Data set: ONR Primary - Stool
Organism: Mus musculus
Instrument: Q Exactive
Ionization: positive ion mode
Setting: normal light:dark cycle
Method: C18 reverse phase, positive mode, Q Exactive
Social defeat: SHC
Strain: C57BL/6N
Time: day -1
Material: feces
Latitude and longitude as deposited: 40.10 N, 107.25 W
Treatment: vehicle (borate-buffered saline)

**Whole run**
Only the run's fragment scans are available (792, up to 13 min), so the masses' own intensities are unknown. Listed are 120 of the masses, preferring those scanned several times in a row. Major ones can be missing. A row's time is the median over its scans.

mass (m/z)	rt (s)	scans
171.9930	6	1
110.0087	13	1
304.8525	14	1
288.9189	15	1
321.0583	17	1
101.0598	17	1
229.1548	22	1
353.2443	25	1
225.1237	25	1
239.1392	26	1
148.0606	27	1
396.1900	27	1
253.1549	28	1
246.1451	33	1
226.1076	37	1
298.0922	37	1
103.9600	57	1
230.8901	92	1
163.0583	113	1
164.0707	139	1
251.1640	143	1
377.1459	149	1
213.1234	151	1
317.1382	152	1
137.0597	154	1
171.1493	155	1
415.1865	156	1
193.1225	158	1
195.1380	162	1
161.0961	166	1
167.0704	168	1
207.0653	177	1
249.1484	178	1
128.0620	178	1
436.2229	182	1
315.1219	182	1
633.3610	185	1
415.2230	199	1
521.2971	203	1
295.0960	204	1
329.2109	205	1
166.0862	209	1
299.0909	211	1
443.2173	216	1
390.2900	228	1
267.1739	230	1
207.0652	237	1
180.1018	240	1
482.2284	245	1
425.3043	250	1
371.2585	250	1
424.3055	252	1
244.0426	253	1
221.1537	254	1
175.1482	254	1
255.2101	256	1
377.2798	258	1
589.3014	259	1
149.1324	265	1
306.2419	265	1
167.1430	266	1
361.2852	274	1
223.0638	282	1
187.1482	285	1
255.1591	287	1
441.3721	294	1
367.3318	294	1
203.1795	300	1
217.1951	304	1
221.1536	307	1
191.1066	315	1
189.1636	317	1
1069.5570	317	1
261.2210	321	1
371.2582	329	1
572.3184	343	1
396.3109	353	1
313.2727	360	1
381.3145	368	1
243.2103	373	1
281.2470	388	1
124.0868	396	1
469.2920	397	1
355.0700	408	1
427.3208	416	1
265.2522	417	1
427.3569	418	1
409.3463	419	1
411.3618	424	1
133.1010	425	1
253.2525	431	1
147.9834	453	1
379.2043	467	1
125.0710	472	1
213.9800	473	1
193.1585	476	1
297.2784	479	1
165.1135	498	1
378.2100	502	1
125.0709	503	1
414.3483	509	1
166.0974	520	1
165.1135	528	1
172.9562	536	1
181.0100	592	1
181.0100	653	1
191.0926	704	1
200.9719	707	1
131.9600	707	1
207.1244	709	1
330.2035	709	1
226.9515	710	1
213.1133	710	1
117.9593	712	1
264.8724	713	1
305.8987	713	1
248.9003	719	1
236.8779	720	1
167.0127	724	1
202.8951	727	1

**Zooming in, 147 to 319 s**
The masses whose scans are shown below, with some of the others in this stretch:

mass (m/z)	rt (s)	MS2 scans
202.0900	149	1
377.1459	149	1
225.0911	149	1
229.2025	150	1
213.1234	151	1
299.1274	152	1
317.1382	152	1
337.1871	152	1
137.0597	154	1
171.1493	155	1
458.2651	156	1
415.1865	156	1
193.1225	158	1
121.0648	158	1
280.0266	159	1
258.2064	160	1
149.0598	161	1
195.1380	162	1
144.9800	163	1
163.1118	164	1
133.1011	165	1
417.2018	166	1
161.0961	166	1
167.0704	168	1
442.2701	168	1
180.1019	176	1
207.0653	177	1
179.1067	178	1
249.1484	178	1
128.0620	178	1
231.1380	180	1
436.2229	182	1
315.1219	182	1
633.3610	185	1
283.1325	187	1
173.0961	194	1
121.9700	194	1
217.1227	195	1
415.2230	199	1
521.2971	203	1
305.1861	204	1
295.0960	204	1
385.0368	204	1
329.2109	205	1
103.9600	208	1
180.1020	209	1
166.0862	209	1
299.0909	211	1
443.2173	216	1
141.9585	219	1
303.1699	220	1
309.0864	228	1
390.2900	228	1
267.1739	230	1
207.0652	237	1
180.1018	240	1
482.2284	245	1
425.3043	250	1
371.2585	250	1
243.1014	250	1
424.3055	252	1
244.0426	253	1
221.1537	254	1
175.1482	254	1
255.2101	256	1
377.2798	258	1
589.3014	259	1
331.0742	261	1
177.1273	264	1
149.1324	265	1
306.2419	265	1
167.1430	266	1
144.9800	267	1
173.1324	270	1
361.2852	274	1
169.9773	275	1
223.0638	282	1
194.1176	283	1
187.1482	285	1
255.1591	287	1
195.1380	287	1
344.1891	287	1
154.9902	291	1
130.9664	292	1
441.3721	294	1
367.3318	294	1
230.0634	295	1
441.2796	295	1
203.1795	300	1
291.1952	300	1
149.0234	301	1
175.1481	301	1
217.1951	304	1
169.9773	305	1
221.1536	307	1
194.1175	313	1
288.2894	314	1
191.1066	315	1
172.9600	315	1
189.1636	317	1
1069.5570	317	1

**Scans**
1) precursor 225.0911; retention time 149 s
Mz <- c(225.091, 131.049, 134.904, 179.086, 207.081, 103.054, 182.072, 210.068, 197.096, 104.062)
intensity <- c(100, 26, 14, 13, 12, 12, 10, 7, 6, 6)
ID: Ion formula C15H13O2+; adduct and structure open.
Peak assignments: m/z 225.091 C15H13O2+ precursor | m/z 210.068 C14H10O2+• | m/z 207.081 C15H11O+ (H2O lost) | m/z 197.096 C14H13O+ (CO lost) | m/z 182.072 C13H10O+• | m/z 179.086 C14H11+ (CH2O2 lost) | m/z 131.049 C9H7O+ (C6H6O lost) | m/z 104.062 C8H8+• | m/z 103.054 C8H7+ (C7H6O2 lost)

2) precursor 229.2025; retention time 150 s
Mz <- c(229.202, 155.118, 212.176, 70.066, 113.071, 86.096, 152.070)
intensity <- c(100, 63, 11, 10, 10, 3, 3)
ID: C11H25N4O+; most likely C11H24N4O as [M+H]+. No structure assigned.
Peak assignments: m/z 229.202 C11H25N4O+ precursor | m/z 212.176 C11H22N3O+ (NH3 lost) | m/z 155.118 C8H15N2O+ (C3H10N2 lost) | m/z 113.071 C5H9N2O+ (C6H16N2 lost) | m/z 86.096 C5H12N+ (C6H13N3O lost) | m/z 70.066 C4H8N+ (C7H17N3O lost)
Candidates for C11H24N4O [M+H]+, with the chance of each: NCCCNCCCCN1CCCNC1=O (in silico) 15% | N-(3-aminopropyl)-N'-(3-isocyanatopropyl)butane-1,4-diamine, NCCCNCCCCNCCCN=C=O 3% | other 82%

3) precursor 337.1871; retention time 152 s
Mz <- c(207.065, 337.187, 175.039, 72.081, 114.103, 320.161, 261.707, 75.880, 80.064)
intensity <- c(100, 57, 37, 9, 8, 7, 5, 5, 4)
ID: Tentatively Sinapoylagmatine, COc1cc(C=CC(=O)NCCCCN=C(N)N)cc(OC)c1O (C16H24N4O4, [M+H]+). Class: Cinnamic acids and derivatives.
Peak assignments: m/z 337.187 C16H25N4O4+ precursor | m/z 320.161 C16H22N3O4+ (NH3 lost) | m/z 207.065 C11H11O4+ (C5H14N4 lost) | m/z 175.039 C10H7O3+ (C6H18N4O lost) | m/z 114.103 C5H12N3+ | m/z 72.081 C4H10N+
Candidates for C16H24N4O4 [M+H]+, with the chance of each: Sinapoylagmatine, COc1cc(C=CC(=O)NCCCCN=C(N)N)cc(OC)c1O 50% | other 50%

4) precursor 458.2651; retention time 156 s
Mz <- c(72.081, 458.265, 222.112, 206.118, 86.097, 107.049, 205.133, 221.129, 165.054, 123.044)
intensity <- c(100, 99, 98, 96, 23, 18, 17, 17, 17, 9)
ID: C25H36N3O5+; most likely C25H35N3O5 as [M+H]+. No structure assigned.
Peak assignments: m/z 458.265 C25H36N3O5+ precursor | m/z 222.112 C12H16NO3+ | m/z 221.129 C12H17N2O2+ | m/z 206.118 C12H16NO2+ | m/z 205.133 C12H17N2O+ | m/z 165.054 C9H9O3+ | m/z 123.044 C7H7O2+ | m/z 107.049 C7H7O+ | m/z 86.097 C5H12N+ | m/z 72.081 C4H10N+
Candidates for C25H35N3O5 [M+H]+, with the chance of each: NCCCCN(CCCNC(=O)CCc1ccc(O)cc1)C(=O)CCc1ccc(O)c(O)c1 (in silico) 10% | NCCCCN(CCCNC(=O)CCc1ccc(O)c(O)c1)C(=O)CCc1ccc(O)cc1 (in silico) 6% | other 84%

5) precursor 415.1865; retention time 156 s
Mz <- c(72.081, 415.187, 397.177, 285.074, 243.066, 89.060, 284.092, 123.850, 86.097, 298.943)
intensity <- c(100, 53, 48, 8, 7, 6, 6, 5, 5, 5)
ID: Tentatively CC(=O)c1c(O)c(C)c(O)c2c1OC1=CC(=O)C(=C(C)NCCCCN)C(=O)C12C or a related isomer (C22H26N2O6, [M+H]+).
Peak assignments: m/z 415.187 C22H27N2O6+ precursor | m/z 397.177 C22H25N2O5+ (H2O lost) | m/z 284.092 C16H14NO4+ (C6H13NO2 lost) | m/z 243.066 C14H11O4+ (C8H16N2O2 lost) | m/z 86.097 C5H12N+ | m/z 72.081 C4H10N+
Candidates for C22H26N2O6 [M+H]+, with the chance of each: CC(=O)c1c(O)c(C)c(O)c2c1OC1=CC(=O)C(=C(C)NCCCCN)C(=O)C12C 28% | other 72%

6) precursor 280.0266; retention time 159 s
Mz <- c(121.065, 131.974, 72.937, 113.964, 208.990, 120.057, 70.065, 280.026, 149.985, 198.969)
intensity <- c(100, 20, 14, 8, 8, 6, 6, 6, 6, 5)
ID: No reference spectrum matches. No confident formula. Small ions: 121.065 C8H9O+, 70.065 C4H8N+.

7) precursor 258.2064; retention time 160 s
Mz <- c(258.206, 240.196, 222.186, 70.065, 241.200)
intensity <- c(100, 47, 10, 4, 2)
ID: C14H28NO3+; most likely C14H27NO3 as [M+H]+. No structure assigned.
Peak assignments: m/z 258.206 C14H28NO3+ precursor | m/z 240.196 C14H26NO2+ (H2O lost) | m/z 222.186 C14H24NO+ (2 H2O lost) | m/z 70.065 C4H8N+ (C10H20O3 lost)
Candidates for C14H27NO3 [M+H]+, with the chance of each: CC1NC(CCCCCCCC(=O)O)CCC1O 21% | other 79%

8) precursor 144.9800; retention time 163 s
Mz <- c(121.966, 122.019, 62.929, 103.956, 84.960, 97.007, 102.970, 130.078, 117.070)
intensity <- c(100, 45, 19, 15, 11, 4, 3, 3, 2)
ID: Reads as inorganic or metal-containing ion.

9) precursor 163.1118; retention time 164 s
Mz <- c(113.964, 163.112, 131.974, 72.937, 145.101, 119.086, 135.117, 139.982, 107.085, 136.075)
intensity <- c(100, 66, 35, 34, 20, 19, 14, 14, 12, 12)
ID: Best ion formula, uncertain: C11H15O+. Much of the strong signal is not assigned to this ion.

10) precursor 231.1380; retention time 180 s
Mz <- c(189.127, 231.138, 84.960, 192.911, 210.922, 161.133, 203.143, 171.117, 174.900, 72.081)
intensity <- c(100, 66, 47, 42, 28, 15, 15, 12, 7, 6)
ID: Best ion formula, uncertain: C15H19O2+.
Peak assignments: m/z 231.138 C15H19O2+ precursor | m/z 203.143 C14H19O+ (CO lost) | m/z 189.127 C13H17O+ (C2H2O lost) | m/z 171.117 C13H15+ (C2H4O2 lost) | m/z 161.133 C12H17+ (C3H2O2 lost)

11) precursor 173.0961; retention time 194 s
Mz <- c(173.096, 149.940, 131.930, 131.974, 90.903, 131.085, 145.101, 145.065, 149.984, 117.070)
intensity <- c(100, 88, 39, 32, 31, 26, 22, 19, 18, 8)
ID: Ion formula C12H13O+; adduct and structure open. This scan alone may not settle the call.

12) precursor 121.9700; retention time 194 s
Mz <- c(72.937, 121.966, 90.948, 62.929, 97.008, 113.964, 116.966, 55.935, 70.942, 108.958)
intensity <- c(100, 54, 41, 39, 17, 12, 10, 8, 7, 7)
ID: Reads as inorganic or metal-containing ion.

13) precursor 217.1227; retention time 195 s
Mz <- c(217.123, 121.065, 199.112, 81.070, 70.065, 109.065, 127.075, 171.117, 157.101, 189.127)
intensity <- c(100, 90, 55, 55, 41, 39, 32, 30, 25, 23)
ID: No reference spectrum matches. No confident formula. Precursor loses H2O to 199.112, CO to 189.127, CH2O2 to 171.117, C2H4O2 to 157.101. Small ions: 171.117 C13H15+, 157.101 C12H13+, 121.065 C8H9O+, 109.065 C7H9O+, 81.070 C6H9+, 70.065 C4H8N+.

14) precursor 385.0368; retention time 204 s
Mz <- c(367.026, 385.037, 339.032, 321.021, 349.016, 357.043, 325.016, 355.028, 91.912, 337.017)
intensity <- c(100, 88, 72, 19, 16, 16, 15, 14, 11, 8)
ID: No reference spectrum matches. Formula candidates: C13H14NaO12+, score 0.75; C19H13O7S+, score 0.25. The first would be C13H14O12 as [M+Na]+. Under C13H14NaO12+: fragment formulas: 367.026 C13H12NaO11+, 357.043 C12H14NaO11+, 355.028 C12H12NaO11+, 339.032 C12H12NaO10+, 337.017 C12H10NaO10+, 325.016 C11H10NaO10+, 321.021 C12H10NaO9+. Precursor loses H2O to 367.026, 2 H2O to 349.016, CH2O2 to 339.032, CH2O2 + H2O to 321.021.

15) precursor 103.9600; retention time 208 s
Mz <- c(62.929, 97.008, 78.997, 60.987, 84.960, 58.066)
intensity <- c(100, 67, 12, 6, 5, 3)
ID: Reads as inorganic or metal-containing ion.

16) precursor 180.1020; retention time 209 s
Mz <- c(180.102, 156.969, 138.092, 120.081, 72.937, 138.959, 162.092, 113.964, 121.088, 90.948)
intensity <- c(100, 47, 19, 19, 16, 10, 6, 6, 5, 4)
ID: Ion formula C10H14NO2+; adduct and structure open. This scan alone may not settle the call.

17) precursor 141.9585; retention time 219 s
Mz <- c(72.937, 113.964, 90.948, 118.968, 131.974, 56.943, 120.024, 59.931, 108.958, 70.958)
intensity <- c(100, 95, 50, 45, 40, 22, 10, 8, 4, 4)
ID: Reads as inorganic or metal-containing ion.

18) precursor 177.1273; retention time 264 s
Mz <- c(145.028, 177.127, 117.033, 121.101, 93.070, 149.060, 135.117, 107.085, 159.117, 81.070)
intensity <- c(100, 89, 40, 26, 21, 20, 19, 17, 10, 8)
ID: Ion formula C12H17O+; adduct and structure open.

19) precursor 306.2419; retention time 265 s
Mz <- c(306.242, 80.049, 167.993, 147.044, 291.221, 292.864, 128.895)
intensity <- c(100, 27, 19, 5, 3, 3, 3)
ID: Tentatively 14-pyridin-1-ium-1-yltetradecanoic acid, O=C(O)CCCCCCCCCCCCC[n+]1ccccc1 or a related isomer (C19H32NO2, [M]+). This scan alone may not settle the call.
Peak assignments: m/z 306.242 C19H32NO2+ precursor | m/z 147.044 C9H7O2+ | m/z 80.049 C5H6N+

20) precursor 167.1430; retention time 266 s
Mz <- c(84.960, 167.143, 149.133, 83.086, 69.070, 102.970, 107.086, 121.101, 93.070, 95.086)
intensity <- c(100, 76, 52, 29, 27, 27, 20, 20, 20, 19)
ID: Ion formula C11H19O+; adduct and structure open.
Peak assignments: m/z 167.143 C11H19O+ precursor | m/z 149.133 C11H17+ (H2O lost) | m/z 121.101 C9H13+ (C2H6O lost) | m/z 107.086 C8H11+ (C3H8O lost) | m/z 95.086 C7H11+ (C4H8O lost) | m/z 93.070 C7H9+ (C4H10O lost) | m/z 83.086 C6H11+ (C5H8O lost) | m/z 69.070 C5H9+ (C6H10O lost)

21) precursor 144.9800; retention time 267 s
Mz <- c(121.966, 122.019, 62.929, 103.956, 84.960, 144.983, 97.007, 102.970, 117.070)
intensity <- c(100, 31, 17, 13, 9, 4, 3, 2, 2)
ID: Reads as inorganic or metal-containing ion.

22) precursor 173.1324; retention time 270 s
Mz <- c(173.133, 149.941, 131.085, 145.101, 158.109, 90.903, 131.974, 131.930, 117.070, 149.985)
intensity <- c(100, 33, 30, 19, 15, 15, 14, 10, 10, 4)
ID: Ion formula C13H17+; adduct and structure open.

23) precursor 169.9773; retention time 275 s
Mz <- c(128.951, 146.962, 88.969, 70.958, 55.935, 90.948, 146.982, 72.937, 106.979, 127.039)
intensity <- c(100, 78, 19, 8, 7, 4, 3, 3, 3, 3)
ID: Reads as inorganic or metal-containing ion.

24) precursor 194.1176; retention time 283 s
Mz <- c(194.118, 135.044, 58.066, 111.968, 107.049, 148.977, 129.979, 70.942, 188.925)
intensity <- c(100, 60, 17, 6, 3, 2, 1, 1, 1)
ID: Tentatively (4-carboxyphenyl)methyl-trimethylazanium, C[N+](C)(C)Cc1ccc(C(=O)O)cc1 (C11H16NO2, [M]+).
Peak assignments: m/z 194.118 C11H16NO2+ precursor | m/z 135.044 C8H7O2+ (C3H9N lost) | m/z 107.049 C7H7O+ (C4H9NO lost) | m/z 58.066 C3H8N+ (C8H8O2 lost)
Candidates for C11H16NO2 [M]+, with the chance of each: (4-carboxyphenyl)methyl-trimethylazanium, C[N+](C)(C)Cc1ccc(C(=O)O)cc1 58% | (3-carboxyphenyl)methyl-trimethylazanium, C[N+](C)(C)Cc1cccc(C(=O)O)c1 6% | other 36%

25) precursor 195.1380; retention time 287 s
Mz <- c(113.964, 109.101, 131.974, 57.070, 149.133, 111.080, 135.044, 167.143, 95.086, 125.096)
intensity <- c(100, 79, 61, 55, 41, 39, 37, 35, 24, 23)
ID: C12H19O2+; most likely C12H18O2 as [M+H]+. No structure assigned.
Peak assignments: m/z 167.143 C11H19O+ (CO lost) | m/z 149.133 C11H17+ (CH2O2 lost) | m/z 125.096 C8H13O+ (C4H6O lost) | m/z 111.080 C7H11O+ (C5H8O lost) | m/z 109.101 C8H13+ (C4H6O2 lost) | m/z 95.086 C7H11+ (C5H8O2 lost) | m/z 57.070 C4H9+ (C8H10O2 lost)

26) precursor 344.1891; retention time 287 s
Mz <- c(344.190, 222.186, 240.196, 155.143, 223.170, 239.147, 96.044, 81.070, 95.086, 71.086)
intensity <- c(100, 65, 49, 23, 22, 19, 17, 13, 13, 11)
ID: C17H30NO4S+; most likely C17H29NO4S as [M+H]+. No structure assigned. Class: Carboxylic acids and derivatives.
Peak assignments: m/z 344.190 C17H30NO4S+ precursor | m/z 240.196 C14H26NO2+ (C3H4O2S lost) | m/z 239.147 C14H23OS+ (C3H7NO3 lost) | m/z 223.170 C14H23O2+ (C3H7NO2S lost) | m/z 222.186 C14H24NO+ (C3H6O3S lost) | m/z 155.143 C10H19O+ (C7H11NO3S lost) | m/z 96.044 C5H6NO+ | m/z 95.086 C7H11+ | m/z 81.070 C6H9+ | m/z 71.086 C5H11+

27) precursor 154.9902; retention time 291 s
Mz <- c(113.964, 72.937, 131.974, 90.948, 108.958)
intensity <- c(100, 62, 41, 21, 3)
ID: Reads as inorganic or metal-containing ion.

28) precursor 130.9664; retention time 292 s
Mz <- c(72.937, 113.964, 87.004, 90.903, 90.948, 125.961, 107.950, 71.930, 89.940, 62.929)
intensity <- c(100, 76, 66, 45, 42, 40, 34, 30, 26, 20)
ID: Reads as inorganic or metal-containing ion.

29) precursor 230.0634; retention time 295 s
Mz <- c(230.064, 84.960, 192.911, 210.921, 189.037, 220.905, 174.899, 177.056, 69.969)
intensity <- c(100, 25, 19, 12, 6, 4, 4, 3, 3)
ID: Best ion formula, uncertain: C13H12NOS+. This scan alone may not settle the call.

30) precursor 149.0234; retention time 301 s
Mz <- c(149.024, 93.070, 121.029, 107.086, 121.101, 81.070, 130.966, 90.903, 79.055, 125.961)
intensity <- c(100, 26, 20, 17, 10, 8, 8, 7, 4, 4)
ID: Ion formula C8H5O3+; adduct and structure open.

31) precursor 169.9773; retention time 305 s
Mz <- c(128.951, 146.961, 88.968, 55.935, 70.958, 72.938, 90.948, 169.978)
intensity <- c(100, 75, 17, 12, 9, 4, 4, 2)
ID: Reads as inorganic or metal-containing ion.

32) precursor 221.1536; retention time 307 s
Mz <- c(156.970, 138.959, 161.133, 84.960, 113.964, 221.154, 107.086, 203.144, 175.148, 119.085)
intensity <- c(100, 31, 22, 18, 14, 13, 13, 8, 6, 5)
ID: Best ion formula, uncertain: C14H21O2+. Much of the strong signal is not assigned to this ion.

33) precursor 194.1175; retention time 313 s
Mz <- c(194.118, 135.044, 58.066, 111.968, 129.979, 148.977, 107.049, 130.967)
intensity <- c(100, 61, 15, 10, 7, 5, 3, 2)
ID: C11H16NO2+; most likely C11H16NO2 as [M]+. No structure assigned. This scan alone may not settle the call.
Peak assignments: m/z 194.118 C11H16NO2+ precursor | m/z 135.044 C8H7O2+ (C3H9N lost) | m/z 107.049 C7H7O+ (C4H9NO lost) | m/z 58.066 C3H8N+ (C8H8O2 lost)
Candidates for C11H16NO2 [M]+, with the chance of each: (4-carboxyphenyl)methyl-trimethylazanium, C[N+](C)(C)Cc1ccc(C(=O)O)cc1 43% | (3-carboxyphenyl)methyl-trimethylazanium, C[N+](C)(C)Cc1cccc(C(=O)O)c1 3% | other 54%

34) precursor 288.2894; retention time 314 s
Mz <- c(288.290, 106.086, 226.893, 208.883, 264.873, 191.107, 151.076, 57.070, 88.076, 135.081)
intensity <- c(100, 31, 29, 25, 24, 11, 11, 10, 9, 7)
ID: Ion formula C17H38NO2+; adduct and structure open.

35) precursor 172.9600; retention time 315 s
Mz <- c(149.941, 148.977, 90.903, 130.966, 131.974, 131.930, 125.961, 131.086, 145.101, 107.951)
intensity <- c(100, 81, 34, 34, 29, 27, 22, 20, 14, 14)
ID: Reads as inorganic or metal-containing ion.

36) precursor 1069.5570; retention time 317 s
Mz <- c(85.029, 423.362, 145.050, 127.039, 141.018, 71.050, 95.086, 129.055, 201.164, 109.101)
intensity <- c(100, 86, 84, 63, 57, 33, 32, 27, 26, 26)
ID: [M+H]+ of C54H84O21; probably Soyasaponin bg, CC1=C(O)C(=O)CC(OC2CC(C)(C)CC3C4=CCC5C6(C)CCC(OC7OC(C(=O)O)C(O)C(O)C7OC7OC(CO)C(O)C(O)C7OC7OC(C)C(O)C(O)C7O)C(C)(CO)C6CCC5(C)C4(C)CCC23C)O1 or a near isomer.
Peak assignments: m/z 423.362 C30H47O+ | m/z 201.164 C15H21+ | m/z 145.050 C6H9O4+ | m/z 141.018 C6H5O4+ | m/z 129.055 C6H9O3+ | m/z 127.039 C6H7O3+ | m/z 109.101 C8H13+ | m/z 95.086 C7H11+ | m/z 85.029 C4H5O2+ | m/z 71.050 C4H7O+
Candidates, with the chance of each: Soyasaponin bg, CC1=C(O)C(=O)CC(OC2CC(C)(C)CC3C4=CCC5C6(C)CCC(OC7OC(C(=O)O)C(O)C(O)C7OC7OC(CO)C(O)C(O)C7OC7OC(C)C(O)C(O)C7O)C(C)(CO)C6CCC5(C)C4(C)CCC23C)O1 as [M+H]+ 21% | Primulic acid, CC1OC(OC2C(OC3CCC4(C)C(CCC5(C)C4CC=C4C6CC(C)(C)CCC6(CO)C(O)CC45C)C3(C)C)OC(C(=O)O)C(OC3OC(COC4OC(CO)C(O)C(O)C4O)C(O)C(O)C3O)C2O)C(O)C(O)C1O as [M+H-2H2O]+ 3% | other 76%

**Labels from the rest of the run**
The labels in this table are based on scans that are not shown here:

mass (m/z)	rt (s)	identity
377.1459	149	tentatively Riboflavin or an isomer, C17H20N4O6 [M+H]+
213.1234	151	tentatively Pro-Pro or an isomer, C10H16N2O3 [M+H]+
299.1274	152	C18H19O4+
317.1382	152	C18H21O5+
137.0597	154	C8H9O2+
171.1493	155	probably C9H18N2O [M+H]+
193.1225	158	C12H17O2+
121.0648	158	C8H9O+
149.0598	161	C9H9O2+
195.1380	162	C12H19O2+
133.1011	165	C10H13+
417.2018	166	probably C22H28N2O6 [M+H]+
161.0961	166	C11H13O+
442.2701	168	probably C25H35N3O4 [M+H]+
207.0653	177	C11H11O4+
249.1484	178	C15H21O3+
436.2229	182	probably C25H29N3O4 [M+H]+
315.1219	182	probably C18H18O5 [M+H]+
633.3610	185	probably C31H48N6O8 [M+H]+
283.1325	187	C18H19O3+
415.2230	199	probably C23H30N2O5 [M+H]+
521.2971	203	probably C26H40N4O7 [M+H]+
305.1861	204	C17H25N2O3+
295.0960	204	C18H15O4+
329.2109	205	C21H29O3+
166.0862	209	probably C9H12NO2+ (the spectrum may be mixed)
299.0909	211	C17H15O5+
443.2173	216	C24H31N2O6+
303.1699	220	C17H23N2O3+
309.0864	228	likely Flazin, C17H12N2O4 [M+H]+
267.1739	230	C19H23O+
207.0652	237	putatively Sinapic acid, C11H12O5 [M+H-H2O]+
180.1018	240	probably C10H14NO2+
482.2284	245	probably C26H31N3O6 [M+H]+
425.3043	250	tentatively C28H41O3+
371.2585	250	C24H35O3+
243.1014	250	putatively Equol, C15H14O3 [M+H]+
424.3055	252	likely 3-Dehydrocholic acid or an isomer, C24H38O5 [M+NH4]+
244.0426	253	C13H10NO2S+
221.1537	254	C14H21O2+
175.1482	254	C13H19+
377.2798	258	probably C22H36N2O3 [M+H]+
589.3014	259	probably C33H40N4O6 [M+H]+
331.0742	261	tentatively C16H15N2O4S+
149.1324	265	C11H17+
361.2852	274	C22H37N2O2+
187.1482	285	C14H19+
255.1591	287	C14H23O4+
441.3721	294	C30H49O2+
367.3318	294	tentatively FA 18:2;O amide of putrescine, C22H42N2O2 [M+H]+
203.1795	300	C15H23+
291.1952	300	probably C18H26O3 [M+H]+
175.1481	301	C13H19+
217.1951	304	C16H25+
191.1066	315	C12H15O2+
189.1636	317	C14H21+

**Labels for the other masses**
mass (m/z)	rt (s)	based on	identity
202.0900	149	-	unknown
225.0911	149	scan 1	C15H13O2+
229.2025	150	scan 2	probably C11H24N4O [M+H]+
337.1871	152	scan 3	tentatively Sinapoylagmatine, C16H24N4O4 [M+H]+
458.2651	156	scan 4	probably C25H35N3O5 [M+H]+
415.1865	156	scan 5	tentatively CC(=O)c1c(O)c(C)c(O)c2c1OC1=CC(=O)C(=C(C)NCCCCN)C(=O)C12C or an isomer, C22H26N2O6 [M+H]+
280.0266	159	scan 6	unknown
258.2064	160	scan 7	probably C14H27NO3 [M+H]+
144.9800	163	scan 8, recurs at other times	probably an inorganic or metal-containing ion (perhaps background, or a peak's tail)
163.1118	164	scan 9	tentatively C11H15O+ (the spectrum may be mixed)
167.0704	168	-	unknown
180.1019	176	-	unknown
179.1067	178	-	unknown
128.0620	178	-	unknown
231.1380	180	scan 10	tentatively C15H19O2+
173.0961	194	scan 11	probably C12H13O+
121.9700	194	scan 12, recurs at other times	probably an inorganic or metal-containing ion (perhaps background, or a peak's tail)
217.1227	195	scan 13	unknown
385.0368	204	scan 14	unknown
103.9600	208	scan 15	probably an inorganic or metal-containing ion
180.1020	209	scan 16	probably C10H14NO2+
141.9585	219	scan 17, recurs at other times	probably an inorganic or metal-containing ion (perhaps background, or a peak's tail)
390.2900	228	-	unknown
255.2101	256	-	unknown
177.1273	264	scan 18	probably C12H17O+
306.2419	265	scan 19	tentatively 14-pyridin-1-ium-1-yltetradecanoic acid or an isomer, C19H32NO2 [M]+
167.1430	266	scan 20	C11H19O+
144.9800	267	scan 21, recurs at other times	probably an inorganic or metal-containing ion (perhaps background, or a peak's tail)
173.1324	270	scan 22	probably C13H17+
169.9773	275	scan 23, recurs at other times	probably an inorganic or metal-containing ion (perhaps background, or a peak's tail)
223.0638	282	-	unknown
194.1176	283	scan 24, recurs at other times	tentatively (4-carboxyphenyl)methyl-trimethylazanium, C11H16NO2 [M]+, usually a lab contaminant (perhaps background, or a peak's tail)
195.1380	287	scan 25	probably C12H18O2 [M+H]+
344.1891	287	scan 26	probably C17H29NO4S [M+H]+
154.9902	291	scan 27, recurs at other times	probably an inorganic or metal-containing ion (perhaps background, or a peak's tail)
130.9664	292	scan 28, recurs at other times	probably an inorganic or metal-containing ion (perhaps background, or a peak's tail)
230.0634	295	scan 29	tentatively C13H12NOS+
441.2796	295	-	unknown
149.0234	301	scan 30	probably C8H5O3+
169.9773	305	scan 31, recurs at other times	probably an inorganic or metal-containing ion (perhaps background, or a peak's tail)
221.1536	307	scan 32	tentatively C14H21O2+ (the spectrum may be mixed)
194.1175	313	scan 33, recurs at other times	probably C11H16NO2 [M]+ (perhaps background, or a peak's tail)
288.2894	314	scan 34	probably C17H38NO2+
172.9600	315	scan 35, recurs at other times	probably an inorganic or metal-containing ion (perhaps background, or a peak's tail)
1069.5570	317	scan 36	likely Soyasaponin bg or an isomer, C54H84O21 [M+H]+